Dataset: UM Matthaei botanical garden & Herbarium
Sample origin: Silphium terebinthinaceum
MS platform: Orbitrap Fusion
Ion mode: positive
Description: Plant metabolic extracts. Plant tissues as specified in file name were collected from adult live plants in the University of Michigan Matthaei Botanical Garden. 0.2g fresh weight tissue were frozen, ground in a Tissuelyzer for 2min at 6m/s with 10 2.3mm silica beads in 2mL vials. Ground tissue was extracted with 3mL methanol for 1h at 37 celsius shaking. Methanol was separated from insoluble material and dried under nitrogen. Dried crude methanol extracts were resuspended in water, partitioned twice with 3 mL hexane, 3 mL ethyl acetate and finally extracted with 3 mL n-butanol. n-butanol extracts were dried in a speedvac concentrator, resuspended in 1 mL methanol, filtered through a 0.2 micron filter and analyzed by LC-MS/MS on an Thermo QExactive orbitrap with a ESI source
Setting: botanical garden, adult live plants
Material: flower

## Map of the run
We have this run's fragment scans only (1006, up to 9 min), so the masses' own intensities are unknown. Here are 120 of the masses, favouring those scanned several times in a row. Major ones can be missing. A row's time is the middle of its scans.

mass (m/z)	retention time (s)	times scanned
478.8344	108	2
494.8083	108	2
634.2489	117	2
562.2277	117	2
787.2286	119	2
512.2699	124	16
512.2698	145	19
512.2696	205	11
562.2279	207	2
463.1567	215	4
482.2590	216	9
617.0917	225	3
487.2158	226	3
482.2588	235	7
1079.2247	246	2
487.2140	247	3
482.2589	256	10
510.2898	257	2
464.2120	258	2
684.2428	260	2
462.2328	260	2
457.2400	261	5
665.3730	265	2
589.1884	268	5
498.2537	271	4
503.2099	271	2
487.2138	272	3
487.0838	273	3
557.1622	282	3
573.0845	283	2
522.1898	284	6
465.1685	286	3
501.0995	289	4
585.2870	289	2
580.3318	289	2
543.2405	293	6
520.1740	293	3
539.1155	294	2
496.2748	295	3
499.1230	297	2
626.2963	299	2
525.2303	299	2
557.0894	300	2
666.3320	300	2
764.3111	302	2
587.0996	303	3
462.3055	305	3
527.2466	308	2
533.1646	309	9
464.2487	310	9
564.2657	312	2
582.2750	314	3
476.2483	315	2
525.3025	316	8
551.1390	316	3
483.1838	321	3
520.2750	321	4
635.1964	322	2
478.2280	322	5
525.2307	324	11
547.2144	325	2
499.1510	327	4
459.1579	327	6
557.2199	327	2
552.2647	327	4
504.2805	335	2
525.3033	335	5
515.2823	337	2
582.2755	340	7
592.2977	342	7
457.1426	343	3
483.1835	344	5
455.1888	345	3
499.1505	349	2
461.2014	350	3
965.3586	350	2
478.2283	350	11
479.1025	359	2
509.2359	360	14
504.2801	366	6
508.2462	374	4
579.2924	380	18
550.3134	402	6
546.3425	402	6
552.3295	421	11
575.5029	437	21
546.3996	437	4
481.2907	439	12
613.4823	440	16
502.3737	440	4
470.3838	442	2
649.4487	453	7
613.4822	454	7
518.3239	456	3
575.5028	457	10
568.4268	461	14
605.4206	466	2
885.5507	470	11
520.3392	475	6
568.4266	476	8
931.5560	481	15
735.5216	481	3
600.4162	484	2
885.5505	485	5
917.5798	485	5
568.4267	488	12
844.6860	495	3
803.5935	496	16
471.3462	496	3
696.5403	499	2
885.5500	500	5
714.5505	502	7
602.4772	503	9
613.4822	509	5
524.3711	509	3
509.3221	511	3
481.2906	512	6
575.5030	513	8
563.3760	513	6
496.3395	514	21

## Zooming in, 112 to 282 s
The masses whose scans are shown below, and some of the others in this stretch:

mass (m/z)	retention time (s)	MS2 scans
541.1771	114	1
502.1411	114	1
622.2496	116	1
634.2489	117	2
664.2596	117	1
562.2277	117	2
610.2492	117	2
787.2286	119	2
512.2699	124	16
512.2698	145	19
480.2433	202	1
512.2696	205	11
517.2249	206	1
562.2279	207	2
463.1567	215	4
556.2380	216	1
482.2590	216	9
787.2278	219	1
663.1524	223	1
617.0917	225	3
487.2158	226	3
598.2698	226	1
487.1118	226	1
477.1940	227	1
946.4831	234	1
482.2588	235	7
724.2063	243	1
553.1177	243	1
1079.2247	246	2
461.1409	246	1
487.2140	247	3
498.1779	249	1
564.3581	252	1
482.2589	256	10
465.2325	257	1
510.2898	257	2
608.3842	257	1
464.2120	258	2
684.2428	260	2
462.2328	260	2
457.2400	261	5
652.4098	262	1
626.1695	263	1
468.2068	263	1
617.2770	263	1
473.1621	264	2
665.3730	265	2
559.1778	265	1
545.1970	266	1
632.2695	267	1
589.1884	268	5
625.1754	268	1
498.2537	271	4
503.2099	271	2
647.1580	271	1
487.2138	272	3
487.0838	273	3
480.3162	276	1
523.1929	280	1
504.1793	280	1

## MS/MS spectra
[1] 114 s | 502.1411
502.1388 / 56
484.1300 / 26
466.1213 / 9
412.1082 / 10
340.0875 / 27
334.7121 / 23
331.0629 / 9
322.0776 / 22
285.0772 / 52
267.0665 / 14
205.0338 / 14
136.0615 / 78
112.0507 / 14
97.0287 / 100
Formula only (level 4): C20H20FN9O4S, [M+H]+.
Assigned peaks: 502.1388 = C20H21FN9O4S+ (precursor); 484.1300 = C20H19FN9O3S+ (H2O lost); 466.1213 = C20H17FN9O2S+ (2 H2O lost); 340.0875 = C13H15FN5O3S+ (C7H6N4O lost); 322.0776 = C13H13FN5O2S+ (C7H8N4O2 lost); 136.0615 = C5H6N5+

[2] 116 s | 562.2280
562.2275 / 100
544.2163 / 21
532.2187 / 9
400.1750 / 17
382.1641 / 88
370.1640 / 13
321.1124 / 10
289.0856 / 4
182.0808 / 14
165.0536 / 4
Composition C28H36NO11+; not identified further. Estimated probability 0.93.
Assigned peaks: 562.2275 = C28H36NO11+ (precursor); 544.2163 = C28H34NO10+ (H2O lost); 532.2187 = C27H34NO10+ (CH2O lost); 400.1750 = C22H26NO6+ (C6H10O5 lost); 382.1641 = C22H24NO5+ (C6H12O6 lost); 370.1640 = C21H24NO5+ (C7H12O6 lost); 321.1124 = C20H17O4+; 289.0856 = C19H13O3+; 182.0808 = C9H12NO3+; 165.0536 = C9H9O3+

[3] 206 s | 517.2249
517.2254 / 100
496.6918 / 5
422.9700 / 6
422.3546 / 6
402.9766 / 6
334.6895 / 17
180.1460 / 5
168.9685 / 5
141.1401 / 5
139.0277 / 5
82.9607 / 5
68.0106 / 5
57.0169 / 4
Composition C22H38NaO12+; not identified further. This scan alone may not settle the call.

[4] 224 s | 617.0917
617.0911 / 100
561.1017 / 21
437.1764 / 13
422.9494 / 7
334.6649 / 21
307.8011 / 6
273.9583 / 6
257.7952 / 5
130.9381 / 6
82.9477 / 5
Likely inorganic or metal-containing ion. Estimated probability 0.65.

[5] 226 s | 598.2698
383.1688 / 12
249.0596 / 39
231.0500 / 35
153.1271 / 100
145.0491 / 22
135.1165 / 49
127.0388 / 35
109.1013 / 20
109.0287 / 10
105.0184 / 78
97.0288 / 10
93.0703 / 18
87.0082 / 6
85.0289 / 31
Likely formula C25H40O15 ([M+NH4]+, ion C25H44NO15+). Estimated probability 0.98.
Assigned peaks: 249.0596 = C9H13O8+; 231.0500 = C9H11O7+; 153.1271 = C10H17O+; 145.0491 = C6H9O4+; 135.1165 = C10H15+; 127.0388 = C6H7O3+; 109.1013 = C8H13+; 109.0287 = C6H5O2+; 105.0184 = C3H5O4+; 97.0288 = C5H5O2+; 93.0703 = C7H9+; 87.0082 = C3H3O3+; 85.0289 = C4H5O2+

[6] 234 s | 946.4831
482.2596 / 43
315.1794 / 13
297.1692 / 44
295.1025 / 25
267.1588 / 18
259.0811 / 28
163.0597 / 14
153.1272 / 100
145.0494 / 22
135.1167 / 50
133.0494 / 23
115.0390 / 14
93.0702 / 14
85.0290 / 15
Best ion formula, uncertain: C42H76NO22+. Another ion of the same compound would help confirm this. Estimated probability 0.69.
Assigned peaks: 482.2596 = C21H40NO11+; 315.1794 = C16H27O6+; 297.1692 = C16H25O5+; 295.1025 = C11H19O9+; 267.1588 = C15H23O4+; 259.0811 = C11H15O7+; 163.0597 = C6H11O5+; 153.1272 = C10H17O+; 145.0494 = C6H9O4+; 135.1167 = C10H15+; 133.0494 = C5H9O4+; 115.0390 = C5H7O3+; 93.0702 = C7H9+; 85.0290 = C4H5O2+

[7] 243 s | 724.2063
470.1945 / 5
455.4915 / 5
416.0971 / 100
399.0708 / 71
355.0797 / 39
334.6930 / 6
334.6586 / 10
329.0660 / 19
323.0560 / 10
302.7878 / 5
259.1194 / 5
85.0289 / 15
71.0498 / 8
Best ion formula, uncertain: C32H38NO18+. This scan alone may not settle the call. Estimated probability 0.79.
Assigned peaks: 470.1945 = C29H28NO5+; 416.0971 = C20H18NO9+; 399.0708 = C20H15O9+; 329.0660 = C17H13O7+; 85.0289 = C4H5O2+; 71.0498 = C4H7O+

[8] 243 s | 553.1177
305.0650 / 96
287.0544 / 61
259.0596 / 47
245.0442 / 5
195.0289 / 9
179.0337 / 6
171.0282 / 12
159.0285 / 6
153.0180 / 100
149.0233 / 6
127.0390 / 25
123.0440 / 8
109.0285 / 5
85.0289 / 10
Likely formula C24H24O15 ([M+H]+, ion C24H25O15+). Estimated probability 0.98. Class: Flavonoids.
Assigned peaks: 305.0650 = C15H13O7+; 287.0544 = C15H11O6+; 259.0596 = C14H11O5+; 245.0442 = C13H9O5+; 195.0289 = C9H7O5+; 179.0337 = C9H7O4+; 171.0282 = C7H7O5+; 159.0285 = C6H7O5+; 153.0180 = C7H5O4+; 149.0233 = C8H5O3+; 127.0390 = C6H7O3+; 123.0440 = C7H7O2+; 109.0285 = C6H5O2+; 85.0289 = C4H5O2+

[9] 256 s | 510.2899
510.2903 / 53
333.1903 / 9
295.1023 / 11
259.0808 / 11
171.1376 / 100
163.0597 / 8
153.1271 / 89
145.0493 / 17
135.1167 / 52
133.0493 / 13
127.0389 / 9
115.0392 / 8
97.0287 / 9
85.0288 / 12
Likely formula C23H40O11 ([M+NH4]+, ion C23H44NO11+). This scan alone may not settle the call. Estimated probability 0.85.
Assigned peaks: 510.2903 = C23H44NO11+ (precursor); 333.1903 = C16H29O7+ (C7H15NO4 lost); 295.1023 = C11H19O9+; 259.0808 = C11H15O7+; 171.1376 = C10H19O2+; 163.0597 = C6H11O5+; 153.1271 = C10H17O+; 145.0493 = C6H9O4+; 135.1167 = C10H15+; 133.0493 = C5H9O4+; 127.0389 = C6H7O3+; 115.0392 = C5H7O3+; 97.0287 = C5H5O2+; 85.0288 = C4H5O2+

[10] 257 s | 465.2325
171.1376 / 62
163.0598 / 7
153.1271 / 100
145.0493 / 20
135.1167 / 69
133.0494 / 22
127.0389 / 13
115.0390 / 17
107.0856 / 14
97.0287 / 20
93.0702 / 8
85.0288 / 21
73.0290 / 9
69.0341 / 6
Likely formula C21H36O11 ([M+H]+, ion C21H37O11+). Estimated probability 0.72.
Assigned peaks: 171.1376 = C10H19O2+; 163.0598 = C6H11O5+; 153.1271 = C10H17O+; 145.0493 = C6H9O4+; 135.1167 = C10H15+; 133.0494 = C5H9O4+; 127.0389 = C6H7O3+; 115.0390 = C5H7O3+; 107.0856 = C8H11+; 97.0287 = C5H5O2+; 93.0702 = C7H9+; 85.0288 = C4H5O2+; 73.0290 = C3H5O2+; 69.0341 = C4H5O+

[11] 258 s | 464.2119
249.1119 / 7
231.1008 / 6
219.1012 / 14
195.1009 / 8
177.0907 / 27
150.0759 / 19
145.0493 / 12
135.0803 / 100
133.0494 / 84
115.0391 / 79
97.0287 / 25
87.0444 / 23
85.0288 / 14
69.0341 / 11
[M+NH4]+ of C20H30O11; a weak lead is COc1ccc(CCOC2OC(COC3OC(CO)C(O)C3O)C(O)C(O)C2O)cc1 or something close to it. Estimated probability 0.51.
Candidates for C20H30O11 [M+NH4]+, with the chance of each: COc1ccc(CCOC2OC(COC3OC(CO)C(O)C3O)C(O)C(O)C2O)cc1, p=0.36; COc1ccc(CCOC2OC(COC3OCC(O)C(O)C3O)C(O)C(O)C2O)cc1, p=0.04; none of these, p=0.60
Assigned peaks: 249.1119 = C14H17O4+; 231.1008 = C14H15O3+; 219.1012 = C13H15O3+; 195.1009 = C11H15O3+; 177.0907 = C11H13O2+; 150.0759 = C5H12NO4+; 145.0493 = C6H9O4+; 135.0803 = C9H11O+; 133.0494 = C5H9O4+; 115.0391 = C5H7O3+; 97.0287 = C5H5O2+; 87.0444 = C4H7O2+; 85.0288 = C4H5O2+; 69.0341 = C4H5O+

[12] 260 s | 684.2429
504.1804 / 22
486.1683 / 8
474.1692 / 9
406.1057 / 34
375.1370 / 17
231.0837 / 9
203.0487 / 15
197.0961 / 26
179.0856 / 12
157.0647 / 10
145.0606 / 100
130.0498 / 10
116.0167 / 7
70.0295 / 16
Mass differences fit C6H12O6 to 504.1804. Low-mass fragments fit 145.0606 C5H9N2O3+, 130.0498 C5H8NO3+.

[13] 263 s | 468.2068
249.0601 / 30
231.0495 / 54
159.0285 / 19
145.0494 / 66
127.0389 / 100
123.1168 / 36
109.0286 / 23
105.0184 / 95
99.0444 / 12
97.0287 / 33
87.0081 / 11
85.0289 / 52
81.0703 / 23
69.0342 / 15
Likely formula C19H30O12 ([M+NH4]+, ion C19H34NO12+). Estimated probability 0.93.
Assigned peaks: 249.0601 = C9H13O8+; 231.0495 = C9H11O7+; 159.0285 = C6H7O5+; 145.0494 = C6H9O4+; 127.0389 = C6H7O3+; 123.1168 = C9H15+; 109.0286 = C6H5O2+; 105.0184 = C3H5O4+; 99.0444 = C5H7O2+; 97.0287 = C5H5O2+; 87.0081 = C3H3O3+; 85.0289 = C4H5O2+; 81.0703 = C6H9+; 69.0342 = C4H5O+

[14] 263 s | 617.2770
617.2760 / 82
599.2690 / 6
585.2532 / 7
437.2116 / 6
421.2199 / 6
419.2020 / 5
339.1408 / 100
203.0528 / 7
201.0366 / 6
Likely formula C27H46O14 ([M+Na]+, ion C27H46NaO14+). Estimated probability 0.89.
Assigned peaks: 617.2760 = C27H46NaO14+ (precursor); 585.2532 = C26H42NaO13+ (CH4O lost); 421.2199 = C21H34NaO7+ (C6H12O7 lost); 339.1408 = C15H24NaO7+; 203.0528 = C6H12NaO6+; 201.0366 = C6H10NaO6+

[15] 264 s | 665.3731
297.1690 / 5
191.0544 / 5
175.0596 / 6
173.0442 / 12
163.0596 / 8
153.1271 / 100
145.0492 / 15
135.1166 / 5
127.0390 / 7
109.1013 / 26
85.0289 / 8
Composition C32H57O14+; not identified further. Estimated probability 0.98.
Assigned peaks: 297.1690 = C16H25O5+; 191.0544 = C7H11O6+; 175.0596 = C7H11O5+; 173.0442 = C7H9O5+; 163.0596 = C6H11O5+; 153.1271 = C10H17O+; 145.0492 = C6H9O4+; 135.1166 = C10H15+; 127.0390 = C6H7O3+; 109.1013 = C8H13+; 85.0289 = C4H5O2+

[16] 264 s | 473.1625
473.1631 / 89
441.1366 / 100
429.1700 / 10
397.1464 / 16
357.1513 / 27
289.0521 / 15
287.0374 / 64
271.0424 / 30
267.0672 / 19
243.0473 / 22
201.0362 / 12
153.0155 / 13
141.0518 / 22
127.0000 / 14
Appears at about the same time as scan 13, and together they fit one molecule, C19H30O12, as [M+NH4]+ there and [M+Na]+ here. The ion is then C19H30NaO12+.
Assigned peaks: 473.1631 = C19H30NaO12+ (precursor); 441.1366 = C18H26NaO11+ (CH4O lost); 397.1464 = C17H26NaO9+ (C2H4O3 lost); 357.1513 = C15H26NaO8+ (C4H4O4 lost); 289.0521 = C9H14NaO9+ (C10H16O3 lost); 287.0374 = C9H12NaO9+ (C10H18O3 lost); 271.0424 = C9H12NaO8+; 243.0473 = C8H12NaO7+; 201.0362 = C6H10NaO6+; 153.0155 = C5H6NaO4+; 141.0518 = C5H10NaO3+; 127.0000 = C3H4NaO4+

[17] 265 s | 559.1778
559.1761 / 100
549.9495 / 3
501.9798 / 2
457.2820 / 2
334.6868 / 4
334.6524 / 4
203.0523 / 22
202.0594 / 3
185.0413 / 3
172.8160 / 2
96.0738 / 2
Best ion formula, uncertain: C26H32NaO12+. This scan alone may not settle the call. Estimated probability 0.84.
Assigned peaks: 559.1761 = C26H32NaO12+ (precursor); 203.0523 = C6H12NaO6+; 202.0594 = C10H11NaO3+•; 185.0413 = C6H10NaO5+

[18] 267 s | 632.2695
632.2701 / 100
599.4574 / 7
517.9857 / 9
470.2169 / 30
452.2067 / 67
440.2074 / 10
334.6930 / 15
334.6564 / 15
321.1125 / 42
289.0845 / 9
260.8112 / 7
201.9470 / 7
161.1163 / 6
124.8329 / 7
Likely formula C32H41NO12 ([M+H]+, ion C32H42NO12+). Estimated probability 0.85.
Assigned peaks: 632.2701 = C32H42NO12+ (precursor); 470.2169 = C26H32NO7+ (C6H10O5 lost); 452.2067 = C26H30NO6+ (C6H12O6 lost); 440.2074 = C25H30NO6+ (C7H12O6 lost); 321.1125 = C20H17O4+; 161.1163 = C8H17O3+

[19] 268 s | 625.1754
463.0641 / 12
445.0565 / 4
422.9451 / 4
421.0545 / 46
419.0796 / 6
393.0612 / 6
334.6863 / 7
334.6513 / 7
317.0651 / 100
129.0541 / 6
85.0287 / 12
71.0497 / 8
Likely formula C26H34O16 ([M+Na]+, ion C26H34NaO16+). Estimated probability 0.73. Class: Cinnamic acids and derivatives. This scan alone may not settle the call.
Assigned peaks: 419.0796 = C14H20NaO13+; 317.0651 = C16H13O7+; 129.0541 = C6H9O3+; 85.0287 = C4H5O2+; 71.0497 = C4H7O+

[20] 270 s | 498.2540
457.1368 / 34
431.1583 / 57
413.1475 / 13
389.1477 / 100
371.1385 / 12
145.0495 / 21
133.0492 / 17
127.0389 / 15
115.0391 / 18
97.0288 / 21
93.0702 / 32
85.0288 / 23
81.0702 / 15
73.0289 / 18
Likely formula C21H36O12 ([M+NH4]+, ion C21H40NO12+).

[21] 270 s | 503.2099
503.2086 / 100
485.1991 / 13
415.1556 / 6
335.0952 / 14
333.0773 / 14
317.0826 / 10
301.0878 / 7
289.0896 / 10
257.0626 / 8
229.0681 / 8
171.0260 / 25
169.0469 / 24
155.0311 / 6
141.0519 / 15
Appears at about the same time as scan 20, and together they fit one molecule, C21H36O12, as [M+NH4]+ there and [M+Na]+ here. The ion is then C21H36NaO12+.
Assigned peaks: 503.2086 = C21H36NaO12+ (precursor); 485.1991 = C21H34NaO11+ (H2O lost); 335.0952 = C11H20NaO10+ (C10H16O2 lost); 289.0896 = C10H18NaO8+; 257.0626 = C9H14NaO7+; 229.0681 = C8H14NaO6+; 171.0260 = C5H8NaO5+; 169.0469 = C6H10NaO4+; 155.0311 = C5H8NaO4+; 141.0519 = C5H10NaO3+

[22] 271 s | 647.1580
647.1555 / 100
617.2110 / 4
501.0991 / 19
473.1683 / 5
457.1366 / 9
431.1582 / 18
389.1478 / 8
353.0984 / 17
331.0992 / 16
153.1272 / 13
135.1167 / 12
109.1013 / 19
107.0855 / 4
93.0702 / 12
Appears at about the same time as scan 19, and together they fit one molecule, C26H34O16, as [M+Na]+ there and [M+2Na-H]+ here. Going by this scan only: Likely isorhamnetin-3-O-rutinoside, COc1cc(-c2oc3cc(O)cc(O)c3c(=O)c2OC2OC(COC3OC(C)C(O)C(O)C3O)C(O)C(O)C2O)ccc1O or a close isomer (C28H32O16, [M+Na]+). Estimated probability 0.81. Class: Flavonoids. This scan alone may not settle the call.
Assigned peaks: 647.1555 = C28H32NaO16+ (precursor); 501.0991 = C22H22NaO12+ (C6H10O4 lost); 353.0984 = C18H18NaO6+; 331.0992 = C12H20NaO9+; 153.1272 = C10H17O+; 135.1167 = C10H15+; 109.1013 = C8H13+; 107.0855 = C8H11+; 93.0702 = C7H9+

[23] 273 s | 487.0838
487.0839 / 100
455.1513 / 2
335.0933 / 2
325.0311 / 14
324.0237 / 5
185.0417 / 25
[M+Na]+ of C21H20O12; a weak lead is Hyperoside, O=c1c(OC2OC(CO)C(O)C(O)C2O)c(-c2ccc(O)c(O)c2)oc2cc(O)cc(O)c12 or something close to it. Estimated probability 0.65. Class: Flavonoids.
Assigned peaks: 487.0839 = C21H20NaO12+ (precursor); 325.0311 = C15H10NaO7+ (C6H10O5 lost); 324.0237 = C15H9NaO7+•; 185.0417 = C6H10NaO5+

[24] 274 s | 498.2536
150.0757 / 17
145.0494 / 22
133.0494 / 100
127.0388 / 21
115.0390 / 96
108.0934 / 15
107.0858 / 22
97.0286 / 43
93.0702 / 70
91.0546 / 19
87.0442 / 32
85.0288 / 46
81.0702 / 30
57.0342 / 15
Likely formula C21H36O12 ([M+NH4]+, ion C21H40NO12+). Estimated probability 0.95.
Assigned peaks: 150.0757 = C5H12NO4+; 145.0494 = C6H9O4+; 133.0494 = C5H9O4+; 127.0388 = C6H7O3+; 115.0390 = C5H7O3+; 107.0858 = C8H11+; 97.0286 = C5H5O2+; 93.0702 = C7H9+; 91.0546 = C7H7+; 87.0442 = C4H7O2+; 85.0288 = C4H5O2+; 81.0702 = C6H9+; 57.0342 = C3H5O+

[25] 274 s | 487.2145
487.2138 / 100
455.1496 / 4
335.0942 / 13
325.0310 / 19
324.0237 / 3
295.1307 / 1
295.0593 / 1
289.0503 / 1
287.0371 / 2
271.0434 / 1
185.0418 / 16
Best ion formula, uncertain: C21H36NaO11+. This scan alone may not settle the call. Estimated probability 0.88.
Assigned peaks: 487.2138 = C21H36NaO11+ (precursor); 335.0942 = C11H20NaO10+ (C10H16O lost); 287.0371 = C9H12NaO9+; 185.0418 = C6H10NaO5+

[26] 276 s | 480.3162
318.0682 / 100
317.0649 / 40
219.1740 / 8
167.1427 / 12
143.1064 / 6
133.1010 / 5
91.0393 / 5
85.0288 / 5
Composition C23H46NO9+; not identified further. This scan alone may not settle the call. Some main peaks are unassigned, so the spectrum may be mixed.

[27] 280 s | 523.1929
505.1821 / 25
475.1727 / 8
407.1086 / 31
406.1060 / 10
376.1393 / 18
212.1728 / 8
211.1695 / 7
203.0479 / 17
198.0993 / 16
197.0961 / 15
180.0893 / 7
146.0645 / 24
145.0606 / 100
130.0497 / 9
Likely formula C24H31N3O8S ([M+H]+, ion C24H32N3O8S+). Estimated probability 0.89. Class: Carboxylic acids and derivatives. What was isolated is the M+1 isotope of that ion.

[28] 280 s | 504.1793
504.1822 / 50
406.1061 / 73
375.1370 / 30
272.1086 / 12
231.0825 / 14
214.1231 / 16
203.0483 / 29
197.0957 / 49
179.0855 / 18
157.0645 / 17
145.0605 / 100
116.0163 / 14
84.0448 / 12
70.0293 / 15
Best ion formula, uncertain: C24H30N3O7S+. Estimated probability 0.59.
Assigned peaks: 504.1822 = C24H30N3O7S+ (precursor); 406.1061 = C18H20N3O6S+ (C6H10O lost); 375.1370 = C19H23N2O4S+ (C5H7NO3 lost); 231.0825 = C12H13N3S+•; 214.1231 = C14H16NO+; 157.0645 = C11H9O+; 145.0605 = C5H9N2O3+; 116.0163 = C4H6NOS+; 84.0448 = C4H6NO+; 70.0293 = C3H4NO+

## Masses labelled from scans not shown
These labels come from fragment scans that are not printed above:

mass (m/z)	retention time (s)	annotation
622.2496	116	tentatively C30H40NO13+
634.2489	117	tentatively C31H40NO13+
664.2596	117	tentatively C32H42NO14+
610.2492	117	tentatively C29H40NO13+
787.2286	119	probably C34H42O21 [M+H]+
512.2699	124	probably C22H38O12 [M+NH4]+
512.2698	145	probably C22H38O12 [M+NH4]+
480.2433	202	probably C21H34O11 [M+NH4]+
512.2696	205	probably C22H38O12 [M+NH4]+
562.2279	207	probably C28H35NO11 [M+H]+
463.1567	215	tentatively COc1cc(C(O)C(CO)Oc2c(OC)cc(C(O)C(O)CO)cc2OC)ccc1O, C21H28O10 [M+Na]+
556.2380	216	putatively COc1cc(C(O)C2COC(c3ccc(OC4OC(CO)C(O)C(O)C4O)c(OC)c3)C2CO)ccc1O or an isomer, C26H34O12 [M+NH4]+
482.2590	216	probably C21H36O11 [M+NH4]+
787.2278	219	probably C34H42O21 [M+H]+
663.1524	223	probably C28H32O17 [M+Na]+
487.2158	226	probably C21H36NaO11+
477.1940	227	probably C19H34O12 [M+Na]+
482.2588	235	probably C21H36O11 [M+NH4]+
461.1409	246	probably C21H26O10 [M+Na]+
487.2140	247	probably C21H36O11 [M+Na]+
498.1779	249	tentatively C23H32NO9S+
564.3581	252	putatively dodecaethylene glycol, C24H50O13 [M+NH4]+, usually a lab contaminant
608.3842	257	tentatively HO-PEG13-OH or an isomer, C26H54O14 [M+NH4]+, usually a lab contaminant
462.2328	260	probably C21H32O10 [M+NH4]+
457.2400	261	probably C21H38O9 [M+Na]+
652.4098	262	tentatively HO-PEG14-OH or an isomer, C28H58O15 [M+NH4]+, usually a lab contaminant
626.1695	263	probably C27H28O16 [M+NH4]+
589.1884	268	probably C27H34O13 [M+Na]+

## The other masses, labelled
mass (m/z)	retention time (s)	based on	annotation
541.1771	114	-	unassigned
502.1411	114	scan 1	probably C20H20FN9O4S [M+H]+
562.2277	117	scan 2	C28H36NO11+
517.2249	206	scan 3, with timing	probably [M+Na]+ of the molecule that gives 512.2696 (C22H38O12)
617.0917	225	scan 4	probably an inorganic or metal-containing ion
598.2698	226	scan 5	probably C25H40O15 [M+NH4]+
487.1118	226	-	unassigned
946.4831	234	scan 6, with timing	probably [2M+NH4]+ of the molecule that gives 482.2588 (C21H36O11)
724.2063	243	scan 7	tentatively C32H38NO18+
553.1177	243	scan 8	probably C24H24O15 [M+H]+
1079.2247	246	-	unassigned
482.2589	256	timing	probably [M+NH4]+ of the molecule that gives 465.2325 (C21H36O11)
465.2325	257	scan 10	probably C21H36O11 [M+H]+
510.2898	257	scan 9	probably C23H40O11 [M+NH4]+
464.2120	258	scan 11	tentatively COc1ccc(CCOC2OC(COC3OC(CO)C(O)C3O)C(O)C(O)C2O)cc1 or an isomer, C20H30O11 [M+NH4]+
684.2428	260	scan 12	unassigned
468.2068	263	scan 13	probably C19H30O12 [M+NH4]+
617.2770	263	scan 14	probably C27H46O14 [M+Na]+
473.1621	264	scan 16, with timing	probably [M+Na]+ of the molecule that gives 468.2068 (C19H30O12)
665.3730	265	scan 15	C32H57O14+
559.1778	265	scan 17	tentatively C26H32NaO12+
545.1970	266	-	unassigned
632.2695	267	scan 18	probably C32H41NO12 [M+H]+
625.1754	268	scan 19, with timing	probably C26H34O16 [M+Na]+, though it may just be [M+H]+ of the molecule that gives 647.1580 (likely isorhamnetin-3-O-rutinoside or an isomer)
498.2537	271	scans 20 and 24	probably C21H36O12 [M+NH4]+
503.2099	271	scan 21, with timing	probably [M+Na]+ of the molecule that gives 498.2537 (C21H36O12)
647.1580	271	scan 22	likely isorhamnetin-3-O-rutinoside or an isomer, C28H32O16 [M+Na]+
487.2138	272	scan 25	tentatively C21H36NaO11+
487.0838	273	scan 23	tentatively Hyperoside or an isomer, C21H20O12 [M+Na]+
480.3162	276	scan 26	probably C23H46NO9+ (the spectrum may be mixed)
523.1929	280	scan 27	perhaps an isotope peak of C24H32N3O8S+
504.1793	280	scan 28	tentatively C24H30N3O7S+

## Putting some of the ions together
- At 205 s, 2 masses probably come from one molecule, C22H38O12: 512.2696 [M+NH4]+ and 517.2249 [M+Na]+.
- At 235 s, 2 masses probably come from one molecule, C21H36O11: 482.2588 [M+NH4]+ and 946.4831 [2M+NH4]+.
- At 257 s, 2 masses probably come from one molecule, C21H36O11: 465.2325 [M+H]+ and 482.2589 [M+NH4]+.
- At 263 s, 2 masses probably come from one molecule, C19H30O12: 468.2068 [M+NH4]+ and 473.1621 [M+Na]+.
- At 271 s, 2 masses probably come from one molecule, C21H36O12: 498.2537 [M+NH4]+ and 503.2099 [M+Na]+.